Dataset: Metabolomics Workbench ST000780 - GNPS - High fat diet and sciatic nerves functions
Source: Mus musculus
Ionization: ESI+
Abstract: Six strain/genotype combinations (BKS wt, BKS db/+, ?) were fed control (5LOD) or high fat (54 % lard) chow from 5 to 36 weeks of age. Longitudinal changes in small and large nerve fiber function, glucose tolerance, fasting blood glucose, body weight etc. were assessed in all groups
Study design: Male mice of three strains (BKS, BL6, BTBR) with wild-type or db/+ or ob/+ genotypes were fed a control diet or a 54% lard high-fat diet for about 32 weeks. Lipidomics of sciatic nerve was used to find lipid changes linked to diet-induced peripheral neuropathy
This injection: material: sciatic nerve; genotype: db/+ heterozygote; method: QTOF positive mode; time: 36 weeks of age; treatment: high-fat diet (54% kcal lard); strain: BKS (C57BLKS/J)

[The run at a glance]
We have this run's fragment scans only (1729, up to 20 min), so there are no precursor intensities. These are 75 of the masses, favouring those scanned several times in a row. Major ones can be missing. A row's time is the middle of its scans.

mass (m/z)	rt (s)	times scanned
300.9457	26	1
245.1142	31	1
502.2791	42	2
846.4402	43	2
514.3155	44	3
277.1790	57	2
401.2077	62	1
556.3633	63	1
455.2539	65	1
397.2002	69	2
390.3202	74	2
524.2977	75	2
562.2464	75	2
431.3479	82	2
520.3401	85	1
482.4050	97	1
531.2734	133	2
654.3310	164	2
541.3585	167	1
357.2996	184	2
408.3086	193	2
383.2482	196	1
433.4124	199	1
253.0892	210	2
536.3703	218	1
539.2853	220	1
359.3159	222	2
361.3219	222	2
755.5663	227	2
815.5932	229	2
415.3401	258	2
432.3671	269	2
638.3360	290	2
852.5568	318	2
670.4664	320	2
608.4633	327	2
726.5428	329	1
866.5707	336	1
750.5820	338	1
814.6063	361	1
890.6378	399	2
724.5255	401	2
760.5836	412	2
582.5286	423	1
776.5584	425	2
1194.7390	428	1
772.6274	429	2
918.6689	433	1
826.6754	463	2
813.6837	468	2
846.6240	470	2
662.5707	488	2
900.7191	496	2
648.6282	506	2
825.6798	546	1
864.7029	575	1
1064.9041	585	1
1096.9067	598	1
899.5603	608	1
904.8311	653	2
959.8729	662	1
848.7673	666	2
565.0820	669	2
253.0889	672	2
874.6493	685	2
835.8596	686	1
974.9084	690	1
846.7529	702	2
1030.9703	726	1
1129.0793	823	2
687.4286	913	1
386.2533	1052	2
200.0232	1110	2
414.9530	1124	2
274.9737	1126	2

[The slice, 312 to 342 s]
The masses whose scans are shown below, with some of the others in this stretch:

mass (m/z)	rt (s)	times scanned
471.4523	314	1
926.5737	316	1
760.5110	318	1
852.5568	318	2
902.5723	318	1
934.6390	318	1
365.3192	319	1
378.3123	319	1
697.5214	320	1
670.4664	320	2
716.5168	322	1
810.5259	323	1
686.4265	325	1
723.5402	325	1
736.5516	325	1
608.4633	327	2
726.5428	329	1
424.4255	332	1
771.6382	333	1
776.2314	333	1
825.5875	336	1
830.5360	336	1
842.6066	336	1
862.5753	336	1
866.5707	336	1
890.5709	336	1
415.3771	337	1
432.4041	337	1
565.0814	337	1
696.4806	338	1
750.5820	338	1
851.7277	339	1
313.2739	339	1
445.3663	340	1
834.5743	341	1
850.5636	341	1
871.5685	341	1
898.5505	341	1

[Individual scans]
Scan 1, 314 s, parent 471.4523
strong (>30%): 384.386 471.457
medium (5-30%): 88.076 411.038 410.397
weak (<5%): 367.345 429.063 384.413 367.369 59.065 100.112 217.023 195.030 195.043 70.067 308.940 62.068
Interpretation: Small ions: 88.076 C4H10NO+. Ranked ion formulas (unconfirmed): C28H59N2O3+, score 0.39.

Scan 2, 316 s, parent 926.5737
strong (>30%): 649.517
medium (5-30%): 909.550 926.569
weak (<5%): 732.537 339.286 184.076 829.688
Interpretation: phosphatidylinositol; PI 40:7; C49H81O13P; [M+NH4]+.
Annotated peaks: 909.550 C49H82O13P+; 926.569 C49H85NO13P+ (precursor)

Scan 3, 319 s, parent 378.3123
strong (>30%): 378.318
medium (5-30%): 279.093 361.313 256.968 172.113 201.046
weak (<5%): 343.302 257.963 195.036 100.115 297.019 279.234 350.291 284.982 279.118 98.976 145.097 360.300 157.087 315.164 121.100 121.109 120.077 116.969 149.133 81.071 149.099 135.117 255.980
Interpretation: Small ions: 172.113 C12H14N+, 157.087 C8H13O3+, 145.097 C6H13N2O2+.

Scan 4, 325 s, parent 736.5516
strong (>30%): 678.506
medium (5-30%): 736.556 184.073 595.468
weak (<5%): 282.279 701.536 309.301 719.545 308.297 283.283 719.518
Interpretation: Ranked ion formulas (unconfirmed): C46H74NO6+, score 0.18; C39H79NO9P+, score 0.13.

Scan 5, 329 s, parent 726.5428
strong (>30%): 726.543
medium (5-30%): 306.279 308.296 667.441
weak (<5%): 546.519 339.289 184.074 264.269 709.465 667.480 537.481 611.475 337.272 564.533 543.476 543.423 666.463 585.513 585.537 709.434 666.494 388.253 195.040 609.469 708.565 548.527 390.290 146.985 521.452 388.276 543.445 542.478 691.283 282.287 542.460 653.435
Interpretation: Tentative composition C41H77NO7P+. (p = 0.76). Likely class: Glycerophospholipids.
Chance of each structure for C41H76NO7P [M+H]+: 0.20 CCCCCC=CCC=CCCCCCCCCOCC(O)COP(=O)(O)OCCNC(=O)CCCCCCCC=CCC=CCCCCC; 0.04 CCCCCC=CCC=CCCCCCCCC(=O)NCCOP(=O)(O)OCC(O)COC=CCCCCCCCCC=CCCCCCC; 0.04 CCCCCC=CCC=CCCCCCCCC(=O)NCCOP(=O)(O)OCC(O)COC=CCCCCCCC=CCCCCCCCC; 0.04 CCCCC=CCCCCCCCCCCC=COCC(O)COP(=O)(O)OCCNC(=O)CCCCCCCC=CCC=CCCCCC; 0.68 not listed
Annotated peaks: 146.985 C4H4O4P+; 184.074 C5H15NO4P+; 264.269 C18H34N+; 306.279 C20H36NO+; 308.296 C20H38NO+; 339.289 C21H39O3+; 542.460 C35H60NO3+; 543.476 C36H63O3+; 564.533 C36H70NO3+; 585.537 C36H74O3P+; 666.463 C38H67O7P+•; 726.543 C41H77NO7P+ (precursor)

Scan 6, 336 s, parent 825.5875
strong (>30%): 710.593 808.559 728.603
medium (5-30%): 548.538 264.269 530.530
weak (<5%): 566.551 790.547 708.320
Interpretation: Composition C42H85N2O11S+; not identified further. (p = 0.92).
Annotated peaks: 264.269 C18H34N+; 530.530 C36H68NO+; 548.538 C36H70NO2+; 566.551 C36H72NO3+; 728.603 C42H82NO8+; 790.547 C42H80NO10S+; 808.559 C42H82NO11S+

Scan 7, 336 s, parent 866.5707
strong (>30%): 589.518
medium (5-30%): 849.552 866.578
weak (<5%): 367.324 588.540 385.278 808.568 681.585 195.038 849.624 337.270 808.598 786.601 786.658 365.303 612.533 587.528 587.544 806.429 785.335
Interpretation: Lipid: PI 35:2 (C44H81O13P, [M+NH4]+).
Annotated peaks: 589.518 C38H69O4+; 849.552 C44H82O13P+; 866.578 C44H85NO13P+ (precursor)

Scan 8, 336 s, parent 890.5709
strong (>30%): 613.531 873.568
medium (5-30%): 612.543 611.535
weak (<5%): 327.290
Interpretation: Ion C46H85NO13P+, likely [M+NH4]+ of C46H81O13P; structure open. This scan alone may not settle the call. (p = 0.87)

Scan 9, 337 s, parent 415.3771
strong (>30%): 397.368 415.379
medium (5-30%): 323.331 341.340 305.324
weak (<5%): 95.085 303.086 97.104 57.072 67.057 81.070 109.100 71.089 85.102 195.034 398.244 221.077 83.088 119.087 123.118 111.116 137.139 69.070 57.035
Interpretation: A weak lead: MG 22:0, C25H50O4, [M+H]+. (p = 0.63).
Annotated peaks: 95.085 C7H11+; 323.331 C22H43O+; 341.340 C22H45O2+; 397.368 C25H49O3+; 415.379 C25H51O4+ (precursor)

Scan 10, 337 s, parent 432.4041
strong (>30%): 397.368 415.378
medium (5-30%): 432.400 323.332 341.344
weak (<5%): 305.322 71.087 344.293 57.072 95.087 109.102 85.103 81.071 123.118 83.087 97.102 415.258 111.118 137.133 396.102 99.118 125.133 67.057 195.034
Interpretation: Appears at about the same time as scan 9, and the two masses fit one molecule, C25H50O4, as [M+H]+ there and [M+NH4]+ here. A weak lead: MG 22:0, C25H50O4, [M+NH4]+. (p = 0.66).
Annotated peaks: 323.332 C22H43O+; 341.344 C22H45O2+; 397.368 C25H49O3+; 415.378 C25H51O4+

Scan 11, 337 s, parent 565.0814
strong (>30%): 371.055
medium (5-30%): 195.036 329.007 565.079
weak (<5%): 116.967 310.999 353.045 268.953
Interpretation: Ranked ion formulas (unconfirmed): C16H27N2O16P2+, score 0.31.

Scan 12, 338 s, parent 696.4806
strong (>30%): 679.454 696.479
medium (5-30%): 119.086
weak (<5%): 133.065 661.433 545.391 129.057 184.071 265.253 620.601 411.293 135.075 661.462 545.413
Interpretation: Neutral losses: NH3 to 679.454. Small ions: 119.086 C9H11+. Ranked ion formulas (unconfirmed): C37H66N3O9+, score 0.15.

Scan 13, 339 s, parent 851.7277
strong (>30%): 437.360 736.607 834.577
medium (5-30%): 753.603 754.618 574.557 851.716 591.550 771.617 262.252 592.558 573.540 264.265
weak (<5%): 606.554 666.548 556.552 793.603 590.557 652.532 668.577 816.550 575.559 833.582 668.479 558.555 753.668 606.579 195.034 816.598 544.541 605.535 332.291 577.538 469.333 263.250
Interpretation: Appears at about the same time as scan 9, and the two masses fit one molecule, C25H50O4, as [M+H]+ there and [2M+Na]+ here. That would make the ion C50H100NaO8+.

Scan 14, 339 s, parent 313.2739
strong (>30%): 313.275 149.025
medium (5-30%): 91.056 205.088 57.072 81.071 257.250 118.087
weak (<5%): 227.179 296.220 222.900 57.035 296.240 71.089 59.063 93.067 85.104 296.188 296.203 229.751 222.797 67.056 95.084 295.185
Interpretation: Small ions: 81.071 C6H9+.

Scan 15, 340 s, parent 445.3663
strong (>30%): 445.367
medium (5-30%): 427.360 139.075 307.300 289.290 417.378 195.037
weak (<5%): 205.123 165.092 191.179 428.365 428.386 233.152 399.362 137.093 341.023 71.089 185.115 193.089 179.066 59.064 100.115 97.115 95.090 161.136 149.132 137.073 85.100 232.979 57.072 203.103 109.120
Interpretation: Tentative composition C29H49O3+. (p = 0.89).
Chance of each structure for C29H48O3 [M+H]+: 0.21 b-hydroxy-4b-methyl-5a-cholest-7-ene-4a-carboxylate, CC(C)CCCC(C)C1CCC2C3=CCC4C(C)(CCC(O)C4(C)C(=O)O)C3CCC21C; 0.20 4alpha-carboxy-4beta-methyl-5alpha-cholest-8-en-3beta-ol, CC(C)CCCC(C)C1CCC2C3=C(CCC21C)C1(C)CCC(O)C(C)(C(=O)O)C1CC3; 0.06 CC(C)CCCC(C)C1CCC2C3CCC4C(C)(C)OC5CC(=O)OCC54C3CCC12C; 0.53 not listed
Annotated peaks: 139.075 C8H11O2+; 149.132 C11H17+; 165.092 C10H13O2+; 191.179 C14H23+; 205.123 C13H17O2+; 289.290 C21H37+; 307.300 C21H39O+; 399.362 C28H47O+; 427.360 C29H47O2+; 445.367 C29H49O3+ (precursor)

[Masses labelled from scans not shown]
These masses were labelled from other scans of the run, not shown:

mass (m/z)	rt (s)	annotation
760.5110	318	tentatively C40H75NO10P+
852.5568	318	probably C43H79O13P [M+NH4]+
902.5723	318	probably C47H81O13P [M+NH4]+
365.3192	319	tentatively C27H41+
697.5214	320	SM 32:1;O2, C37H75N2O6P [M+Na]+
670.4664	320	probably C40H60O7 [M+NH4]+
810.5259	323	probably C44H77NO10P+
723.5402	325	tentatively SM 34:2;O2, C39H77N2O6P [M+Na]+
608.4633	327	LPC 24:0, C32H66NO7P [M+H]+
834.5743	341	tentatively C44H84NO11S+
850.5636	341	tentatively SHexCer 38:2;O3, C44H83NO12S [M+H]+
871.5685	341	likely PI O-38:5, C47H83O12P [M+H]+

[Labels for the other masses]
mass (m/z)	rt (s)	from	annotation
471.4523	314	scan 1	unknown
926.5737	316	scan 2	PI 40:7, C49H81O13P [M+NH4]+
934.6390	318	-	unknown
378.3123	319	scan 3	unknown
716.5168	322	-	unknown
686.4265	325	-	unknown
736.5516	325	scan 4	unknown
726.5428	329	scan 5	tentatively C41H77NO7P+
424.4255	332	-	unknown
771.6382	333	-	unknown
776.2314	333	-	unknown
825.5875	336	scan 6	C42H85N2O11S+
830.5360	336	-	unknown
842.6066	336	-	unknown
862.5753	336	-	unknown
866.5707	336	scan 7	PI 35:2, C44H81O13P [M+NH4]+
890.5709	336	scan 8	probably C46H81O13P [M+NH4]+
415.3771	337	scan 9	tentatively MG 22:0, C25H50O4 [M+H]+
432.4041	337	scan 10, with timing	probably [M+NH4]+ of the molecule that gives 415.3771 (tentatively MG 22:0)
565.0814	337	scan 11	unknown
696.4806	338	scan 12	unknown
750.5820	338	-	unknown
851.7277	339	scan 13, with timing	probably [2M+Na]+ of the molecule that gives 415.3771 (tentatively MG 22:0)
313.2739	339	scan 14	unknown
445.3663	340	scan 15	tentatively C29H49O3+
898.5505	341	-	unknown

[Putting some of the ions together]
- At 337 s, 3 masses probably come from one molecule, tentatively MG 22:0 (C25H50O4): 415.3771 [M+H]+, 432.4041 [M+NH4]+ and 851.7277 [2M+Na]+.